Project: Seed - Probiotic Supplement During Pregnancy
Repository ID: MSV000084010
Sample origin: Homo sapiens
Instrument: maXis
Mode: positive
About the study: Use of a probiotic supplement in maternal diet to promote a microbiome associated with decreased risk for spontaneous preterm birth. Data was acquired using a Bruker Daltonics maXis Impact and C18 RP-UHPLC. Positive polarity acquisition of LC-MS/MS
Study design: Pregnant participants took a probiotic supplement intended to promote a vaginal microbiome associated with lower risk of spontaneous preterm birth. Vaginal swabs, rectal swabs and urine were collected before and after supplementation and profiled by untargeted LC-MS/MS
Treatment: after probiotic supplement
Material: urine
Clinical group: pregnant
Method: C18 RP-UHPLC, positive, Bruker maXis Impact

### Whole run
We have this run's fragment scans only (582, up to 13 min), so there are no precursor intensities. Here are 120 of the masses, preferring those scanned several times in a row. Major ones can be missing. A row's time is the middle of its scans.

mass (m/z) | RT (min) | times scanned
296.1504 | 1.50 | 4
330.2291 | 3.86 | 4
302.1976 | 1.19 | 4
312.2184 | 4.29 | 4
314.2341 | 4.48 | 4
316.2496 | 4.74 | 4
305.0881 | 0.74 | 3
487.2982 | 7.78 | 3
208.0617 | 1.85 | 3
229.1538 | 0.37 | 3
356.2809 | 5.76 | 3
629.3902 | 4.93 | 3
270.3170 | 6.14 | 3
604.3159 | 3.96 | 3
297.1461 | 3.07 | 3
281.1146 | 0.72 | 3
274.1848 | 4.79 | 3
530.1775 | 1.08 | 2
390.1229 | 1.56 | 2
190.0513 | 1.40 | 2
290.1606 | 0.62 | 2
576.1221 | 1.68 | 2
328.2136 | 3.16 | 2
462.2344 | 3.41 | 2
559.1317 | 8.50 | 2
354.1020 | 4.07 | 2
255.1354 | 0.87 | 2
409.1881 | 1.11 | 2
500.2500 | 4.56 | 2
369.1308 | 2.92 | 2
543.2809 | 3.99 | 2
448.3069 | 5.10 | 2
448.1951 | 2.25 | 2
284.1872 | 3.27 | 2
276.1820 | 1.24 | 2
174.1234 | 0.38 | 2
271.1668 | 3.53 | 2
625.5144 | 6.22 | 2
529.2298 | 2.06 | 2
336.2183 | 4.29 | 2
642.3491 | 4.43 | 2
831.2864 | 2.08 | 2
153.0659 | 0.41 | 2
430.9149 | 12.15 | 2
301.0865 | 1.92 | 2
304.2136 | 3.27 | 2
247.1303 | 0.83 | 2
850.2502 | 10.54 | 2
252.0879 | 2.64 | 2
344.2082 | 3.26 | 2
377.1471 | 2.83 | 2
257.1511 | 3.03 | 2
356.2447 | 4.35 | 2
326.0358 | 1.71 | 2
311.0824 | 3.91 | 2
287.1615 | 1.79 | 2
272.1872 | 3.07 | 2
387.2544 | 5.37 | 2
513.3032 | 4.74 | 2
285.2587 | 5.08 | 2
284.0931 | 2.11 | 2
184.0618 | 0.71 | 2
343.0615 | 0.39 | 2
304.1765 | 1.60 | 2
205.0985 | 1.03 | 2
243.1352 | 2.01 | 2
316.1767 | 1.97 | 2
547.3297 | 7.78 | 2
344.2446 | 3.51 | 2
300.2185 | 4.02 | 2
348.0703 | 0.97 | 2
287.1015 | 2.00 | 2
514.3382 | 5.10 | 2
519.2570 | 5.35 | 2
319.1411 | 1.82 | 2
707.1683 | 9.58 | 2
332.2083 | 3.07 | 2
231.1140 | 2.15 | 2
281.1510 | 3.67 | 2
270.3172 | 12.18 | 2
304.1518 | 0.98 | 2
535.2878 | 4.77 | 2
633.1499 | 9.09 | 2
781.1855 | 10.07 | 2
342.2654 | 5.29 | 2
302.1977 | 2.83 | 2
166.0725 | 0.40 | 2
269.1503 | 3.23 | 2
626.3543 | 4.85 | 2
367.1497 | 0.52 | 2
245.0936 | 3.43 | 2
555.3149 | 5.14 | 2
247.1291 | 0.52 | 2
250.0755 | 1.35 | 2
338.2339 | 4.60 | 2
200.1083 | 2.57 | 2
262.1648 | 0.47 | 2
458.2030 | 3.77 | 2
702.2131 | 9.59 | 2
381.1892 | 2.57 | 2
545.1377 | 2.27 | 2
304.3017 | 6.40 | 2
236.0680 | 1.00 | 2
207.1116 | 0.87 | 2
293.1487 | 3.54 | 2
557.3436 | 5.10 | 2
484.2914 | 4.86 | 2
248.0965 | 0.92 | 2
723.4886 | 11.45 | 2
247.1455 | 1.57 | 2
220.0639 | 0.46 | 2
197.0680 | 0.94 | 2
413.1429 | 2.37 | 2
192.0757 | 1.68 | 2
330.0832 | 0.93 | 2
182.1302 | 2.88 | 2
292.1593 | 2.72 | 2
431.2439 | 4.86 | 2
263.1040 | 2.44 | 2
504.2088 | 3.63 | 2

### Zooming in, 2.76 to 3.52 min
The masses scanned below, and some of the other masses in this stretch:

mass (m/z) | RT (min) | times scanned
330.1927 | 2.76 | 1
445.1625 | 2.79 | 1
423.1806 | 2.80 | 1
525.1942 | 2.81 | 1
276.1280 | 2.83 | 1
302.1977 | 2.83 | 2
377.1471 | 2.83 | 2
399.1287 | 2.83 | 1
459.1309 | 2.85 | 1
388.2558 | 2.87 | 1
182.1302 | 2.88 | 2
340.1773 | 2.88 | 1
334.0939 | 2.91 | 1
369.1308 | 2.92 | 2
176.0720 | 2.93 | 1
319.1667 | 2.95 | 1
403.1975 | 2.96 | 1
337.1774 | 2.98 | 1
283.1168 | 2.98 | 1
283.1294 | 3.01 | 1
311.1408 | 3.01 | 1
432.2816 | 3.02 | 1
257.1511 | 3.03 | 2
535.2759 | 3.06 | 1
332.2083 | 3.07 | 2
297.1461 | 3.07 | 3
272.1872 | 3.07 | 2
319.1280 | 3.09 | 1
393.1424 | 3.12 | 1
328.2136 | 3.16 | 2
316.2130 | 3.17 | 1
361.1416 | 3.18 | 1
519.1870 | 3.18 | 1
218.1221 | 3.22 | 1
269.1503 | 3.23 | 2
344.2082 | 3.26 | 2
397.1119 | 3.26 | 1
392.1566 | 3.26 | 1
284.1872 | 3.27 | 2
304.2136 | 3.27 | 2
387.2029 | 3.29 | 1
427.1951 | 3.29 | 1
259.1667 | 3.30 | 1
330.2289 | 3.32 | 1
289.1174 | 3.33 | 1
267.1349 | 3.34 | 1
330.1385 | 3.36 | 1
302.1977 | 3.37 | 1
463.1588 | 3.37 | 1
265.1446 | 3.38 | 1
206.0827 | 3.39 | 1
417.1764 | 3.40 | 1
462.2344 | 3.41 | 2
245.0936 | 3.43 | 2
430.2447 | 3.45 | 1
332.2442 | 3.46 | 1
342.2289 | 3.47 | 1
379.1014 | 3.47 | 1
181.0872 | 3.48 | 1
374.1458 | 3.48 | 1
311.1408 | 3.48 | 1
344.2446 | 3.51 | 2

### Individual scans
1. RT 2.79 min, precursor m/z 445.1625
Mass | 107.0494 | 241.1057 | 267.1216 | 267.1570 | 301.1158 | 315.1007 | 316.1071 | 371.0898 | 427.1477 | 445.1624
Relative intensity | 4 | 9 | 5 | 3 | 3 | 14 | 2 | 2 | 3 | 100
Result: [M+Na]+ of C17H30N2O8S; best candidate, uncertain: CC(C)(CO)C(O)C(=O)NCCC(=O)NCCSC(=O)CC(O)CCC(=O)O. This ion alone may not settle the call. Estimated probability 0.57.
Assigned peaks:
m/z 107.0494 C7H7O+
m/z 315.1007 C11H20N2NaO5S+
m/z 371.0898 C13H20N2NaO7S+
m/z 445.1624 precursor

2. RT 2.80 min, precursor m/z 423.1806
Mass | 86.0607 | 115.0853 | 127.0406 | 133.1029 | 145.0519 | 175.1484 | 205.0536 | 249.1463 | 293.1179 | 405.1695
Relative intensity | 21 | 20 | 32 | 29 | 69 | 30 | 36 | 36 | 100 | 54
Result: Elutes with scan 1, and together they fit one molecule, C17H30N2O8S, as [M+Na]+ there and [M+H]+ here. [M+H]+ of C17H30N2O8S; best candidate, uncertain: CC(C)(CO)C(O)C(=O)NCCC(=O)NCCSC(=O)CC(O)CCC(=O)O. Estimated probability 0.59.
Assigned peaks:
m/z 86.0607 C4H8NO+
m/z 127.0406 C6H7O3+
m/z 133.1029 C10H13+
m/z 145.0519 C6H9O4+
m/z 175.1484 C13H19+
m/z 205.0536 C8H13O4S+
m/z 249.1463 C10H21N2O5+
m/z 405.1695 C17H29N2O7S+
Chance of each structure for C17H30N2O8S [M+H]+:
CC(C)(CO)C(O)C(=O)NCCC(=O)NCCSC(=O)CC(O)CCC(=O)O, p=59%
other, p=41%

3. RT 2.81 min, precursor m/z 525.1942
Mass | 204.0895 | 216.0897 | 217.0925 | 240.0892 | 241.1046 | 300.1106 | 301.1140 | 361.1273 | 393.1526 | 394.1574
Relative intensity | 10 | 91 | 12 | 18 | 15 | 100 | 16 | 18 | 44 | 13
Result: [M+H]+ of C21H28N6O10; best candidate, uncertain: COC(=O)NC(C(=O)OC)C(O)Cc1c(C)nc2n(C)c3c(ncn3C3OC(CO)C(O)C3O)c(=O)n12. Estimated probability 0.56.
Chance of each structure for C21H28N6O10 [M+H]+:
COC(=O)NC(C(=O)OC)C(O)Cc1c(C)nc2n(C)c3c(ncn3C3OC(CO)C(O)C3O)c(=O)n12, p=56%
other, p=44%

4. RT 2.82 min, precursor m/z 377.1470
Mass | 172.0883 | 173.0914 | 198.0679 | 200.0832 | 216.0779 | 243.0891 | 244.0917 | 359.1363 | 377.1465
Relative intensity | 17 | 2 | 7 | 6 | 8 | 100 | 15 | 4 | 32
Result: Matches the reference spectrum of Riboflavin. Formula C17H20N4O6, ion [M+H]+, structure Cc1cc2nc3c(=O)[nH]c(=O)nc-3n(CC(O)C(O)C(O)CO)c2cc1C. No standard was run, so an isomer is possible.
Assigned peaks:
m/z 172.0883 C10H10N3+
m/z 198.0679 C11H8N3O+
m/z 200.0832 C11H10N3O+
m/z 359.1363 C17H19N4O5+
m/z 377.1465 precursor

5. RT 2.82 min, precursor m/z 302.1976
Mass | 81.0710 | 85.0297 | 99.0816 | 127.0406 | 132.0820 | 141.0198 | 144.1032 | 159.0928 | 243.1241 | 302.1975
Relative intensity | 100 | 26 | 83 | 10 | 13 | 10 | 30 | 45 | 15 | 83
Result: Ion C15H28NO5+, likely [M+H]+ of C15H27NO5; structure open. Estimated probability 0.71.
Assigned peaks:
m/z 81.0710 C6H9+
m/z 85.0297 C4H5O2+
m/z 99.0816 C6H11O+
m/z 127.0406 C6H7O3+
m/z 132.0820 C9H10N+
m/z 141.0198 C6H5O4+
m/z 144.1032 C7H14NO2+
m/z 243.1241 C12H19O5+
m/z 302.1975 precursor

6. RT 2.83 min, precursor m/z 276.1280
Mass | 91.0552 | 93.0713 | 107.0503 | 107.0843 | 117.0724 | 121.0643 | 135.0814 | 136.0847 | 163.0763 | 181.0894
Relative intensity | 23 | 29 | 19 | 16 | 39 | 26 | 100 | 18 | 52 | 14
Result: Tentative composition C12H22NO4S+. Estimated probability 0.66.
Assigned peaks:
m/z 91.0552 C7H7+
m/z 93.0713 C7H9+
m/z 107.0503 C7H7O+
m/z 135.0814 C9H11O+
m/z 163.0763 C10H11O2+
m/z 181.0894 C7H17O3S+

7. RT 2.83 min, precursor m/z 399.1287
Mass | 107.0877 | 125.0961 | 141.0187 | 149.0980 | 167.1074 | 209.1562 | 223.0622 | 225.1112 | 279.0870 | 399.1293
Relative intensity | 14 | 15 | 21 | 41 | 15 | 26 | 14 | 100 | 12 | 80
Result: Elutes with scan 4, and the two masses fit one molecule, C17H20N4O6, as [M+H]+ there and [M+Na]+ here. That would make the ion C17H20N4NaO6+.
Assigned peaks:
m/z 107.0877 C8H11+
m/z 149.0980 C10H13O+
m/z 167.1074 C10H15O2+
m/z 399.1293 precursor

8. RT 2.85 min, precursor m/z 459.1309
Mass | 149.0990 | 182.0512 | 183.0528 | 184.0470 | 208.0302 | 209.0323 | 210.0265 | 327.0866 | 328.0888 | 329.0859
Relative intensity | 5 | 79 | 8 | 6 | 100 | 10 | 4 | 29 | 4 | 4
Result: [M+H]+ of C16H22N6O8S, probably CSc1nc(NC(=O)NC(C(=O)O)C(C)O)c2ncn(C3OC(CO)C(O)C3O)c2n1. Estimated probability 0.72.
Chance of each structure for C16H22N6O8S [M+H]+:
CSc1nc(NC(=O)NC(C(=O)O)C(C)O)c2ncn(C3OC(CO)C(O)C3O)c2n1, p=72%
other, p=28%

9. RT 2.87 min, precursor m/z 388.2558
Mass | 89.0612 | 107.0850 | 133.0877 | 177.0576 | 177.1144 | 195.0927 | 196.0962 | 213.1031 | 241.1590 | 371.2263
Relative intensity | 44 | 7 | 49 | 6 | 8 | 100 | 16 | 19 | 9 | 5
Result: Ion formula C16H38NO9+; adduct and structure open. A better scan would help confirm this.

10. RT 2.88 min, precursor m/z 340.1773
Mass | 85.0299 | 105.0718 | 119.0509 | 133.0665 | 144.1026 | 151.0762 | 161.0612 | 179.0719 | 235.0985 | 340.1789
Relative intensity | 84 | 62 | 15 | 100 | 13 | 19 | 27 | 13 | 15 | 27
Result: Tentatively the lipid CAR 10:4;O2 (C17H25NO6, [M+H]+). Estimated probability 0.52.
Assigned peaks:
m/z 85.0299 C4H5O2+
m/z 105.0718 C8H9+
m/z 119.0509 C8H7O+
m/z 133.0665 C9H9O+
m/z 144.1026 C7H14NO2+
m/z 151.0762 C9H11O2+
m/z 161.0612 C10H9O2+
m/z 179.0719 C10H11O3+
m/z 235.0985 C13H15O4+
m/z 340.1789 precursor

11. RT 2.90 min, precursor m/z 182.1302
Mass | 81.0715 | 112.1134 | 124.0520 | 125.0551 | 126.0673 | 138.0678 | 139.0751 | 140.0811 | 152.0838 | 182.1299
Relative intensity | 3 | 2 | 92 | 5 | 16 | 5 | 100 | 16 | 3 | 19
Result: Ion C9H16N3O+, likely [M+H]+ of C9H15N3O; structure open. Estimated probability 0.98.
Assigned peaks:
m/z 124.0520 C5H6N3O+
m/z 126.0673 C5H8N3O+
m/z 138.0678 C6H8N3O+
m/z 182.1299 precursor

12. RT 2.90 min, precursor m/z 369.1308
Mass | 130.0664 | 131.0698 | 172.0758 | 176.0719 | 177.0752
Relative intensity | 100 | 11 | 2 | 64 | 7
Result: Ion C16H21N2O8+, likely [M+NH4]+ of C16H17NO8; structure open. Estimated probability 0.99.
Assigned peaks:
m/z 130.0664 C9H8N+
m/z 176.0719 C10H10NO2+
Chance of each structure for C16H17NO8 [M+NH4]+:
O=C(O)Cc1cn(C2OC(C(=O)O)C(O)C(O)C2O)c2ccccc12 (in silico), p=13%
Indolylacetylglucuronide, O=C(Cc1c[nH]c2ccccc12)OC1OC(C(=O)O)C(O)C(O)C1O, p=5%
other, p=82%

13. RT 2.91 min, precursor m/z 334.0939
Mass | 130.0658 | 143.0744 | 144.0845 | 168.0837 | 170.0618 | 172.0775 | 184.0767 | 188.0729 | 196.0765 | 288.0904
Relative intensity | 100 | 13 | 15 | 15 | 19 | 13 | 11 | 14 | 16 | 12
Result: Tentative composition C16H16NO7+. Estimated probability 0.82.
Assigned peaks:
m/z 130.0658 C9H8N+
m/z 170.0618 C11H8NO+
m/z 172.0775 C11H10NO+
m/z 184.0767 C12H10NO+
m/z 188.0729 C11H10NO2+
m/z 196.0765 C13H10NO+
m/z 288.0904 C15H14NO5+

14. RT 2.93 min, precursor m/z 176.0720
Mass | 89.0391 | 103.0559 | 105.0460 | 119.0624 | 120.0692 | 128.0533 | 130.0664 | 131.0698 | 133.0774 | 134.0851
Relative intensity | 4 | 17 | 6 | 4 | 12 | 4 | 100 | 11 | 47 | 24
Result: Ion C10H10NO2+, likely [M+H]+ of C10H9NO2; structure open. A better scan would help confirm this. Estimated probability 0.84.
Assigned peaks:
m/z 103.0559 C8H7+
m/z 130.0664 C9H8N+

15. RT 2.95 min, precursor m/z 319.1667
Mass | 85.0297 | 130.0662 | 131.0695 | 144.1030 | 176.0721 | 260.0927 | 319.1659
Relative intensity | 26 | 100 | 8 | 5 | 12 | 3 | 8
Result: [M+H]+ of C17H22N2O4; best candidate, uncertain: C[N+](C)(C)CC(CC(=O)[O-])OC(=O)Cc1c[nH]c2ccccc12. Estimated probability 0.64. Likely class: Indoles and derivatives.
Assigned peaks:
m/z 85.0297 C4H5O2+
m/z 130.0662 C9H8N+
m/z 144.1030 C7H14NO2+
m/z 176.0721 C10H10NO2+
m/z 319.1659 precursor
Chance of each structure for C17H22N2O4 [M+H]+:
C[N+](C)(C)CC(CC(=O)[O-])OC(=O)Cc1c[nH]c2ccccc12, p=64%
other, p=36%

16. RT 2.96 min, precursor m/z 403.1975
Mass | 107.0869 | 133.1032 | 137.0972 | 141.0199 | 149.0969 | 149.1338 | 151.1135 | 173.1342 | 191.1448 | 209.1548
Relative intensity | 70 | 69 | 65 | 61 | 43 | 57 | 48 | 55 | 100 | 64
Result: Ion C19H31O9+, likely [M+H]+ of C19H30O9; structure open. Estimated probability 0.82.
Assigned peaks:
m/z 107.0869 C8H11+
m/z 133.1032 C10H13+
m/z 137.0972 C9H13O+
m/z 141.0199 C6H5O4+
m/z 149.0969 C10H13O+
m/z 149.1338 C11H17+
m/z 151.1135 C10H15O+
m/z 173.1342 C13H17+
m/z 191.1448 C13H19O+
m/z 209.1548 C13H21O2+

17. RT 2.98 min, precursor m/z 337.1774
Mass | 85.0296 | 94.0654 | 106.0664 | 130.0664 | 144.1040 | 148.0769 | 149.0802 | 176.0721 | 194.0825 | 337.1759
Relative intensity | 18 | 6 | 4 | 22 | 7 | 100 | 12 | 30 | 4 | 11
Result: Tentative composition C17H25N2O5+. Estimated probability 0.66.
Assigned peaks:
m/z 85.0296 C4H5O2+
m/z 94.0654 C6H8N+
m/z 106.0664 C7H8N+
m/z 130.0664 C9H8N+
m/z 144.1040 C7H14NO2+
m/z 148.0769 C9H10NO+
m/z 176.0721 C10H10NO2+
m/z 337.1759 precursor
Chance of each structure for C17H24N2O5 [M+H]+:
C[N+](C)(C)CC(CC(=O)[O-])OC(=O)CCC(=O)Nc1ccccc1 (in silico), p=14%
other, p=86%

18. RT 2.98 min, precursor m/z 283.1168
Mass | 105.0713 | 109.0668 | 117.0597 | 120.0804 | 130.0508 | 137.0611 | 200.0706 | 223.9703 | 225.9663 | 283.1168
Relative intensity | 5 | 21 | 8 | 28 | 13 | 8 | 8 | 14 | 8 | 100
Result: Small ions: 130.0508 C5H8NO3+, 109.0668 C7H9O+, 105.0713 C8H9+.

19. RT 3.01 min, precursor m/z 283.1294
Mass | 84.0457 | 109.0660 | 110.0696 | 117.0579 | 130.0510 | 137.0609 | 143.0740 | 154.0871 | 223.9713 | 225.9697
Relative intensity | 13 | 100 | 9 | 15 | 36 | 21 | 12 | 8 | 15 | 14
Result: Ion C13H19N2O5+, likely [M+H]+ of C13H18N2O5; structure open. A better scan would help confirm this. Estimated probability 0.82.
Assigned peaks:
m/z 84.0457 C4H6NO+
m/z 109.0660 C7H9O+
m/z 130.0510 C5H8NO3+
m/z 137.0609 C8H9O2+
m/z 154.0871 C8H12NO2+

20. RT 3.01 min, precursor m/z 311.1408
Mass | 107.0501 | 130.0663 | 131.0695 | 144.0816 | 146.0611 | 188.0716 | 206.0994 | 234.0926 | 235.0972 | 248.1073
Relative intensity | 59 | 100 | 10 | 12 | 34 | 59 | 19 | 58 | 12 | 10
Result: [M+H]+ of C18H18N2O3; a weak lead is O=C(O)C(Cc1c[nH]c2ccccc12)NCc1ccc(O)cc1 or something close to it. Estimated probability 0.51.
Assigned peaks:
m/z 107.0501 C7H7O+
m/z 130.0663 C9H8N+
m/z 144.0816 C10H10N+
m/z 146.0611 C9H8NO+
m/z 188.0716 C11H10NO2+
m/z 206.0994 C15H12N+
m/z 234.0926 C16H12NO+
m/z 248.1073 C17H14NO+
Chance of each structure for C18H18N2O3 [M+H]+:
O=C(O)C(Cc1c[nH]c2ccccc12)NCc1ccc(O)cc1, p=28%
O=C(O)C(Cc1c[nH]c2ccccc12)NCc1ccccc1O, p=4%
other, p=68%

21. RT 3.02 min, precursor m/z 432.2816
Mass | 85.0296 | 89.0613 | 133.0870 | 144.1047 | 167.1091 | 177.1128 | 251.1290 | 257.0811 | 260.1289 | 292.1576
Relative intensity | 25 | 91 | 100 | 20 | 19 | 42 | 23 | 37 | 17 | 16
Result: [M+NH4]+ of C18H38O10; best candidate, uncertain: Nonaethylene glycol, OCCOCCOCCOCCOCCOCCOCCOCCOCCO. This ion alone may not settle the call. Estimated probability 0.54.
Assigned peaks:
m/z 85.0296 C4H5O2+
m/z 89.0613 C4H9O2+
m/z 133.0870 C6H13O3+
m/z 167.1091 C10H15O2+
m/z 177.1128 C8H17O4+

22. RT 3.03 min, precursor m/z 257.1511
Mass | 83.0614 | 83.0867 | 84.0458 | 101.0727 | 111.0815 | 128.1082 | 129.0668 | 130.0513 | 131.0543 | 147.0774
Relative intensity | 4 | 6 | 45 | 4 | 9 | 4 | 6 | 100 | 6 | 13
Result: Ion C12H21N2O4+, likely [M+H]+ of C12H20N2O4; structure open. Estimated probability 0.73.
Assigned peaks:
m/z 83.0614 C4H7N2+
m/z 83.0867 C6H11+
m/z 84.0458 C4H6NO+
m/z 111.0815 C7H11O+
m/z 128.1082 C7H14NO+
m/z 129.0668 C5H9N2O2+
m/z 130.0513 C5H8NO3+
m/z 147.0774 C5H11N2O3+
Chance of each structure for C12H20N2O4 [M+H]+:
N(2)-[(2E)-3-methylhex-2-enoyl]-glutamine, CCCC(C)=CC(=O)NC(CCC(N)=O)C(=O)O, p=17%
5-amino-2-(hept-2-enoylamino)-5-oxopentanoic acid, CCCCC=CC(=O)NC(CCC(N)=O)C(=O)O (in silico), p=6%
other, p=77%

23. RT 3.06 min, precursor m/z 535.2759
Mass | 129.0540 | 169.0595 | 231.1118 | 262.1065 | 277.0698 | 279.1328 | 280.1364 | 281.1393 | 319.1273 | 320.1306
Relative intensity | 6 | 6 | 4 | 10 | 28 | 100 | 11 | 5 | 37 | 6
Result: Comes out with scan 22, and the two masses fit one molecule, C12H20N2O4, as [M+H]+ there and [2M+Na]+ here. The ion is then C24H40N4NaO8+.
Assigned peaks:
m/z 129.0540 C4H10NaO3+

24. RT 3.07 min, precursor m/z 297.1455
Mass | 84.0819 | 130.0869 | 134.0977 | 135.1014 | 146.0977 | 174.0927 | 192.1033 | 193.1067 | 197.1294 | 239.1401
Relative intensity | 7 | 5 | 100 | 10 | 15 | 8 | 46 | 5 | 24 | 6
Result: Ion C14H21N2O5+, likely [M+H]+ of C14H20N2O5; structure open. Estimated probability 0.97.
Assigned peaks:
m/z 84.0819 C5H10N+
m/z 130.0869 C6H12NO2+
m/z 134.0977 C9H12N+
m/z 146.0977 C10H12N+
m/z 174.0927 C11H12NO+
m/z 192.1033 C11H14NO2+
m/z 197.1294 C10H17N2O2+
m/z 239.1401 C12H19N2O3+
Chance of each structure for C14H20N2O5 [M+H]+:
CC(=O)NC(CCCCn1cccc1C(=O)CO)C(=O)O (in silico), p=11%
CC(=O)NC(CCCCn1c(C=O)ccc1CO)C(=O)O (in silico), p=3%
other, p=86%

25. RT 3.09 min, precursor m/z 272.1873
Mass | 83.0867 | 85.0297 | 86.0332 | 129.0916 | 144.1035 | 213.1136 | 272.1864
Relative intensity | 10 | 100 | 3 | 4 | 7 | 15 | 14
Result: Lipid: CAR 7:1 (C14H25NO4, [M+H]+). Double-bond position and branching are not determined.
Assigned peaks:
m/z 83.0867 C6H11+
m/z 85.0297 C4H5O2+
m/z 144.1035 C7H14NO2+
m/z 213.1136 C11H17O4+
m/z 272.1864 precursor

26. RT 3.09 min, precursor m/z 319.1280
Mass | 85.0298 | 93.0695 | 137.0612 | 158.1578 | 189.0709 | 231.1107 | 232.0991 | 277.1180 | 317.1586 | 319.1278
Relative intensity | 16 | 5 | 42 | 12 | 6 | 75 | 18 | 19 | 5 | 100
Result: Elutes with scan 24, and the two masses fit one molecule, C14H20N2O5, as [M+H]+ there and [M+Na]+ here. That would make the ion C14H20N2NaO5+.
Assigned peaks:
m/z 85.0298 C4H5O2+
m/z 137.0612 C8H9O2+
m/z 231.1107 C11H16N2NaO2+
m/z 232.0991 C13H14NO3+
m/z 277.1180 C12H18N2NaO4+
m/z 319.1278 precursor

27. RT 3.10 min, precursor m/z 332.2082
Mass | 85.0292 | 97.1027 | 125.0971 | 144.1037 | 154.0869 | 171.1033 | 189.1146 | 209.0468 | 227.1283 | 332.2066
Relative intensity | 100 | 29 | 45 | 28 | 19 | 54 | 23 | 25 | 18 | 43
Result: CAR 9:1;O2, C16H29NO6, [M+H]+; acylcarnitine by its class-specific fragments.
Assigned peaks:
m/z 85.0292 C4H5O2+
m/z 97.1027 C7H13+
m/z 125.0971 C8H13O+
m/z 144.1037 C7H14NO2+
m/z 154.0869 C8H12NO2+
m/z 171.1033 C9H15O3+
m/z 189.1146 C9H17O4+
m/z 227.1283 C12H19O4+
m/z 332.2066 precursor

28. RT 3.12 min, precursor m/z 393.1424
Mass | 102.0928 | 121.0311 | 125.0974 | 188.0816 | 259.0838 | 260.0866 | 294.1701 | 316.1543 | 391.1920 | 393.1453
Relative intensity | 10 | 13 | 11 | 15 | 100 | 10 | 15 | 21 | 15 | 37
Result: Ion C17H21N4O7+, likely [M+H]+ of C17H20N4O7; structure open. Estimated probability 0.76. Likely class: Pteridines and derivatives.
Assigned peaks:
m/z 102.0928 C5H12NO+
m/z 125.0974 C8H13O+
m/z 393.1453 precursor
Chance of each structure for C17H20N4O7 [M+H]+:
Cc1cc2nc3c(=O)[nH]c(=O)nc-3n(CC(O)C(O)C(O)CO)c2cc1CO, p=22%
Riboflavol, Cc1cc2nc3c(=O)n(O)c(=O)nc-3n(CC(O)C(O)C(O)CO)c2cc1C, p=21%
COc1cc2c(cc1C)nc1c(=O)[nH]c(=O)nc-1n2CC(O)C(O)C(O)CO, p=8%
Cc1cc2c(cc1C)[n+]([O-])c1c(=O)[nH]c(=O)nc-1n2CC(O)C(O)C(O)CO, p=5%
other, p=44%

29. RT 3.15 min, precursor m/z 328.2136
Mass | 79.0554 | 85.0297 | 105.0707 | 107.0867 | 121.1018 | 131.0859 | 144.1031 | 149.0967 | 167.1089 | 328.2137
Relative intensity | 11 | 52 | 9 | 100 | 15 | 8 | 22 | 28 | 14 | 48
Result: acylcarnitine; CAR 10:2;O; C17H29NO5; [M+H]+. The places of the oxygens and of any double bond are not determined.
Assigned peaks:
m/z 79.0554 C6H7+
m/z 85.0297 C4H5O2+
m/z 105.0707 C8H9+
m/z 107.0867 C8H11+
m/z 121.1018 C9H13+
m/z 131.0859 C10H11+
m/z 144.1031 C7H14NO2+
m/z 149.0967 C10H13O+
m/z 167.1089 C10H15O2+
m/z 328.2137 precursor

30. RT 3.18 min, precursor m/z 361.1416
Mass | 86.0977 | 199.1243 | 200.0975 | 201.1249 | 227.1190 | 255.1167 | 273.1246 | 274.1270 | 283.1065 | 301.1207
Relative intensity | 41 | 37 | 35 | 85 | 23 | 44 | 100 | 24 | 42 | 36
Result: Ion C18H21N2O6+, likely [M+H]+ of C18H20N2O6; structure open. A better scan would help confirm this. Estimated probability 0.86.
Assigned peaks:
m/z 86.0977 C5H12N+
m/z 199.1243 C13H15N2+
m/z 227.1190 C14H15N2O+
m/z 255.1167 C15H15N2O2+
m/z 273.1246 C15H17N2O3+
m/z 301.1207 C16H17N2O4+
Chance of each structure for C18H20N2O6 [M+H]+:
CC1=C(CCC(=O)O)C(=Cc2[nH]c(C=O)c(C)c2CCC(=O)O)NC1=O (in silico), p=7%
Cc1c(-c2[nH]c(C=O)c(CCC(=O)O)c2C)[nH]c(C=O)c1CCC(=O)O (in silico), p=3%
Cc1c(C=O)[nH]c(-c2[nH]c(C=O)c(C)c2CCC(=O)O)c1CCC(=O)O (in silico), p=3%
other, p=87%

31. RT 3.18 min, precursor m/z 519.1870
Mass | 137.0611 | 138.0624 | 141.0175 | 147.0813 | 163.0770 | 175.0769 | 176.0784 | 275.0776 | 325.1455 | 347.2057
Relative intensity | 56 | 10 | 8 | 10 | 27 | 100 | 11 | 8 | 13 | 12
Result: Tentative composition C26H31O11+. Estimated probability 0.56.
Assigned peaks:
m/z 137.0611 C8H9O2+
m/z 147.0813 C10H11O+
m/z 163.0770 C10H11O2+
m/z 175.0769 C11H11O2+
m/z 275.0776 C11H15O8+
m/z 325.1455 C20H21O4+

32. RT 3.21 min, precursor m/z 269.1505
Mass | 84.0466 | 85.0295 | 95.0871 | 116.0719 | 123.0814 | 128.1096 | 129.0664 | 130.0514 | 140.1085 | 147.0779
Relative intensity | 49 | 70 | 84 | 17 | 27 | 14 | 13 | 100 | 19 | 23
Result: Ion C13H21N2O4+, likely [M+H]+ of C13H20N2O4; structure open. Estimated probability 0.71. Likely class: Carboxylic acids and derivatives.
Assigned peaks:
m/z 85.0295 C4H5O2+
m/z 95.0871 C7H11+
m/z 116.0719 C5H10NO2+
m/z 123.0814 C8H11O+
m/z 129.0664 C5H9N2O2+
m/z 130.0514 C5H8NO3+
m/z 140.1085 C8H14NO+
m/z 147.0779 C5H11N2O3+

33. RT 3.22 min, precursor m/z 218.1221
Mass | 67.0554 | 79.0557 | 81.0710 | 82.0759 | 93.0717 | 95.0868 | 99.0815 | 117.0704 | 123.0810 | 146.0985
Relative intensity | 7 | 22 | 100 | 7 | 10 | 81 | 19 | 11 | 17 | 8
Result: Ion formula C10H20NO2S+; adduct and structure open. Estimated probability 0.96.
Assigned peaks:
m/z 67.0554 C5H7+
m/z 79.0557 C6H7+
m/z 81.0710 C6H9+
m/z 93.0717 C7H9+
m/z 95.0868 C7H11+
m/z 99.0815 C6H11O+
m/z 117.0704 C9H9+
m/z 123.0810 C8H11O+
m/z 146.0985 C10H12N+

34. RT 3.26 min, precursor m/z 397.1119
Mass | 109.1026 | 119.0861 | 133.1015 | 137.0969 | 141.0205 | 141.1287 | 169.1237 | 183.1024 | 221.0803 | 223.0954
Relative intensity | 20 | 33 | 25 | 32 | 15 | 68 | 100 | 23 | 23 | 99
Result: Ion C16H22NaO10+, likely [M+Na]+ of C16H22O10; structure open. A better scan would help confirm this. Estimated probability 0.80.
Assigned peaks:
m/z 109.1026 C8H13+
m/z 119.0861 C9H11+
m/z 133.1015 C10H13+
m/z 137.0969 C9H13O+
m/z 141.0205 C6H5O4+
m/z 141.1287 C9H17O+
m/z 169.1237 C10H17O2+
m/z 183.1024 C10H15O3+
m/z 221.0803 C10H14NaO4+
m/z 223.0954 C10H16NaO4+

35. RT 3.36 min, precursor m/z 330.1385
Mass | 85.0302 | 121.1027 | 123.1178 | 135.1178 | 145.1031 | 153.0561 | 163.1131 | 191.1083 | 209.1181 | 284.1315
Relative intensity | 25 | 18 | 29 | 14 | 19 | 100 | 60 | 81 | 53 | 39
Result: Ion C15H24NO5S+, likely [M+H]+ of C15H23NO5S; structure open. Estimated probability 0.86.
Assigned peaks:
m/z 85.0302 C4H5O2+
m/z 121.1027 C9H13+
m/z 123.1178 C9H15+
m/z 135.1178 C10H15+
m/z 145.1031 C11H13+
m/z 153.0561 C8H9O3+
m/z 163.1131 C11H15O+
m/z 191.1083 C12H15O2+
m/z 209.1181 C12H17O3+
m/z 284.1315 C14H22NO3S+

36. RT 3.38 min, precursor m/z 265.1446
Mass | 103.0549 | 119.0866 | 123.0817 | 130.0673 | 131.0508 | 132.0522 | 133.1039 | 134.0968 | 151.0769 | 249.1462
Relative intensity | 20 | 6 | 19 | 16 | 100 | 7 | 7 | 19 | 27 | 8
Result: Ion C15H21O4+, likely [M+H]+ of C15H20O4; structure open. Estimated probability 0.89.
Assigned peaks:
m/z 103.0549 C8H7+
m/z 119.0866 C9H11+
m/z 123.0817 C8H11O+
m/z 131.0508 C9H7O+
m/z 151.0769 C9H11O2+

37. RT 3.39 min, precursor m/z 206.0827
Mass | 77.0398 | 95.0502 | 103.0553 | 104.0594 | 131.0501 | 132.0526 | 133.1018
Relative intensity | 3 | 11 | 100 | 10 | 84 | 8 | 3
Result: Ion formula C11H12NO3+; adduct and structure open. Estimated probability 0.92. Likely class: Cinnamic acids and derivatives.
Assigned peaks:
m/z 95.0502 C6H7O+
m/z 103.0553 C8H7+
m/z 131.0501 C9H7O+

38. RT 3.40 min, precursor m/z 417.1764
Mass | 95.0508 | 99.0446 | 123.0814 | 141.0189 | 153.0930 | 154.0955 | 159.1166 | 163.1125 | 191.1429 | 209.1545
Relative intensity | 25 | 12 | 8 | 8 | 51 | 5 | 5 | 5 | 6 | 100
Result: Tentative composition C19H29O10+. Estimated probability 0.55.
Assigned peaks:
m/z 95.0508 C6H7O+
m/z 99.0446 C5H7O2+
m/z 123.0814 C8H11O+
m/z 141.0189 C6H5O4+
m/z 153.0930 C9H13O2+
m/z 163.1125 C11H15O+
m/z 209.1545 C13H21O2+

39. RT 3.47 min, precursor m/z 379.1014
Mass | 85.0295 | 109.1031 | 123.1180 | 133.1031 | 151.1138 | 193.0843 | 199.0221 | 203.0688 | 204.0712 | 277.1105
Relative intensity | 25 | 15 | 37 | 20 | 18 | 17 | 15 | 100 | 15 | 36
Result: Ion C16H20NaO9+, likely [M+Na]+ of C16H20O9; structure open. This ion alone may not settle the call. Estimated probability 0.92.
Assigned peaks:
m/z 85.0295 C4H5O2+
m/z 109.1031 C8H13+
m/z 123.1180 C9H15+
m/z 133.1031 C10H13+
m/z 151.1138 C10H15O+
m/z 193.0843 C9H14NaO3+
m/z 199.0221 C6H8NaO6+
m/z 203.0688 C10H12NaO3+
m/z 277.1105 C15H17O5+

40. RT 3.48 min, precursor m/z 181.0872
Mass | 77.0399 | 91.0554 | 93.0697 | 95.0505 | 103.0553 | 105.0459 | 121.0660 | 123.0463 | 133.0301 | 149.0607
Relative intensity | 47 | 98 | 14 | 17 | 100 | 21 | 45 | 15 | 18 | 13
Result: Ion formula C10H13O3+; adduct and structure open. Estimated probability 1.00.
Assigned peaks:
m/z 77.0399 C6H5+
m/z 91.0554 C7H7+
m/z 93.0697 C7H9+
m/z 95.0505 C6H7O+
m/z 103.0553 C8H7+
m/z 121.0660 C8H9O+
m/z 123.0463 C7H7O2+
m/z 133.0301 C8H5O2+
m/z 149.0607 C9H9O2+

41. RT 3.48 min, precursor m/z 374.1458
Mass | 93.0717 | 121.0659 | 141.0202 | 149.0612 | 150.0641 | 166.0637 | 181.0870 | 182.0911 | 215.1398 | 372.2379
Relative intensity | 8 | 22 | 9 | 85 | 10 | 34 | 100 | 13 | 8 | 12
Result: Appears at about the same time as scan 39, and together they fit one molecule, C16H20O9, as [M+Na]+ there and [M+NH4]+ here. The ion is then C16H24NO9+.
Assigned peaks:
m/z 93.0717 C7H9+
m/z 121.0659 C8H9O+
m/z 141.0202 C6H5O4+
m/z 149.0612 C9H9O2+
m/z 181.0870 C10H13O3+

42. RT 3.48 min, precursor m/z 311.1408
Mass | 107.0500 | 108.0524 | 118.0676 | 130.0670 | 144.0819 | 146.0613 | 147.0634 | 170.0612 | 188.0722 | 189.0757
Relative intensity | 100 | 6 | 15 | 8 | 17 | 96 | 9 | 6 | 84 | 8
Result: Ion C18H19N2O3+, likely [M+H]+ of C18H18N2O3; structure open. Estimated probability 0.99.
Assigned peaks:
m/z 107.0500 C7H7O+
m/z 130.0670 C9H8N+
m/z 144.0819 C10H10N+
m/z 146.0613 C9H8NO+
m/z 170.0612 C11H8NO+
m/z 188.0722 C11H10NO2+

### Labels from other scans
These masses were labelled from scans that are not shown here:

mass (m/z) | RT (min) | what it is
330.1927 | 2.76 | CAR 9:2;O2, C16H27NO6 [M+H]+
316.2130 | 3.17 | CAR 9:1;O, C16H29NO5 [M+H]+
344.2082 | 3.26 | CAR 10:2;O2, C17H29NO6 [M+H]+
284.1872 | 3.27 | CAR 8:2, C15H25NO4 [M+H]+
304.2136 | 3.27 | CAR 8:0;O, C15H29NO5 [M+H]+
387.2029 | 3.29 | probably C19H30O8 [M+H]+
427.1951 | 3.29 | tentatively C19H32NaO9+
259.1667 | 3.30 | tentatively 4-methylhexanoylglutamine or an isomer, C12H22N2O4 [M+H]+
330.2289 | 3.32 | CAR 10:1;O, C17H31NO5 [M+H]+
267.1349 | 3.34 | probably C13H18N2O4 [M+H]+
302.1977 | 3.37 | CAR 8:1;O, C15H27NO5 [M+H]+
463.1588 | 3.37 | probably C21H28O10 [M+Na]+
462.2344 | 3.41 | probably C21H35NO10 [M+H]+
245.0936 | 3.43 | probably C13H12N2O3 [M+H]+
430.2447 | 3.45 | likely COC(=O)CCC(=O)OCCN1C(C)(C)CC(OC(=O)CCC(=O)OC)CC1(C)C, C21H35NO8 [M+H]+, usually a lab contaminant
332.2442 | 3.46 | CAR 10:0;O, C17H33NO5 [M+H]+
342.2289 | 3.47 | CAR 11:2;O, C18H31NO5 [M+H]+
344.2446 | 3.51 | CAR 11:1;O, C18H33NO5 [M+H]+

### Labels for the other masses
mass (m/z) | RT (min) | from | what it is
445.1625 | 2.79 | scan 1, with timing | probably [M+Na]+ of the molecule that gives 423.1806 (C17H30N2O8S)
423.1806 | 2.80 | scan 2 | tentatively CC(C)(CO)C(O)C(=O)NCCC(=O)NCCSC(=O)CC(O)CCC(=O)O, C17H30N2O8S [M+H]+
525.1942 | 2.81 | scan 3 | tentatively COC(=O)NC(C(=O)OC)C(O)Cc1c(C)nc2n(C)c3c(ncn3C3OC(CO)C(O)C3O)c(=O)n12, C21H28N6O10 [M+H]+
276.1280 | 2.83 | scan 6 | tentatively C12H22NO4S+
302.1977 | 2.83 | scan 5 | probably C15H27NO5 [M+H]+
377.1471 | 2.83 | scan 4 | putatively Riboflavin, C17H20N4O6 [M+H]+
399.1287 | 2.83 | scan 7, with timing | probably [M+Na]+ of the molecule that gives 377.1471 (putatively Riboflavin)
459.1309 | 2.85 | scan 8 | likely CSc1nc(NC(=O)NC(C(=O)O)C(C)O)c2ncn(C3OC(CO)C(O)C3O)c2n1, C16H22N6O8S [M+H]+
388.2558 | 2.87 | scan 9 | probably C16H38NO9+
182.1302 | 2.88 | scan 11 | probably C9H15N3O [M+H]+
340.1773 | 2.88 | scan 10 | tentatively CAR 10:4;O2, C17H25NO6 [M+H]+
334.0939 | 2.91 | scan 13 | tentatively C16H16NO7+
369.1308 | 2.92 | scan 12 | probably C16H17NO8 [M+NH4]+
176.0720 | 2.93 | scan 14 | probably C10H9NO2 [M+H]+
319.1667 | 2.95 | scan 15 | tentatively C[N+](C)(C)CC(CC(=O)[O-])OC(=O)Cc1c[nH]c2ccccc12, C17H22N2O4 [M+H]+
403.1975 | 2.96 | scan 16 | probably C19H30O9 [M+H]+
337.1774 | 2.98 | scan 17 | tentatively C17H25N2O5+
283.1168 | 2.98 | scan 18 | unknown
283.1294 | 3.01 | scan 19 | probably C13H18N2O5 [M+H]+
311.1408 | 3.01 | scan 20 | tentatively O=C(O)C(Cc1c[nH]c2ccccc12)NCc1ccc(O)cc1 or an isomer, C18H18N2O3 [M+H]+
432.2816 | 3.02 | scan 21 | tentatively Nonaethylene glycol, C18H38O10 [M+NH4]+, usually a lab contaminant
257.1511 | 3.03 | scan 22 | probably C12H20N2O4 [M+H]+
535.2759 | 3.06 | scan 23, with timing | probably [2M+Na]+ of the molecule that gives 257.1511 (C12H20N2O4)
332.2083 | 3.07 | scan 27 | CAR 9:1;O2, C16H29NO6 [M+H]+
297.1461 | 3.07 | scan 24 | probably C14H20N2O5 [M+H]+
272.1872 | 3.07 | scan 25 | CAR 7:1, C14H25NO4 [M+H]+
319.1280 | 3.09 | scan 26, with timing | probably [M+Na]+ of the molecule that gives 297.1461 (C14H20N2O5)
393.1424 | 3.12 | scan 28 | probably C17H20N4O7 [M+H]+
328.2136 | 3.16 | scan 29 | CAR 10:2;O, C17H29NO5 [M+H]+
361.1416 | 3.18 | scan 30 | probably C18H20N2O6 [M+H]+
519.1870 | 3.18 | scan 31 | tentatively C26H31O11+
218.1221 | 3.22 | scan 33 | C10H20NO2S+
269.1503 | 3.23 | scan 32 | probably C13H20N2O4 [M+H]+
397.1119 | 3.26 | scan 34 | probably C16H22O10 [M+Na]+
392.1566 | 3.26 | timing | probably [M+NH4]+ of the molecule that gives 397.1119 (C16H22O10)
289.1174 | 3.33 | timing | probably [M+Na]+ of the molecule that gives 267.1349 (C13H18N2O4)
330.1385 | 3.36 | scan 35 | probably C15H23NO5S [M+H]+
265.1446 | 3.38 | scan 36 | probably C15H20O4 [M+H]+
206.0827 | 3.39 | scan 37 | C11H12NO3+
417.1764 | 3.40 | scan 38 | tentatively C19H29O10+
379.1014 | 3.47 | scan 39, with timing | probably [M+Na]+ of the molecule that gives 374.1458 (C16H20O9)
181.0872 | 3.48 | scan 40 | C10H13O3+
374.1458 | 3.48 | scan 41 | probably C16H20O9 [M+NH4]+
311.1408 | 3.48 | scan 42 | probably C18H18N2O3 [M+H]+

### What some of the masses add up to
- At 2.80 min, 2 masses probably come from one molecule, tentatively CC(C)(CO)C(O)C(=O)NCCC(=O)NCCSC(=O)CC(O)CCC(=O)O (C17H30N2O8S): 423.1806 [M+H]+ and 445.1625 [M+Na]+.
- At 2.83 min, 2 masses probably come from one molecule, putatively Riboflavin (C17H20N4O6): 377.1471 [M+H]+ and 399.1287 [M+Na]+.
- At 3.03 min, 2 masses probably come from one molecule, C12H20N2O4: 257.1511 [M+H]+ and 535.2759 [2M+Na]+.
- At 3.07 min, 2 masses probably come from one molecule, C14H20N2O5: 297.1461 [M+H]+ and 319.1280 [M+Na]+.
- At 3.26 min, 2 masses probably come from one molecule, C16H22O10: 397.1119 [M+Na]+ and 392.1566 [M+NH4]+.
- At 3.34 min, 2 masses probably come from one molecule, C13H18N2O4: 267.1349 [M+H]+ and 289.1174 [M+Na]+.
- At 3.48 min, 2 masses probably come from one molecule, C16H20O9: 374.1458 [M+NH4]+ and 379.1014 [M+Na]+.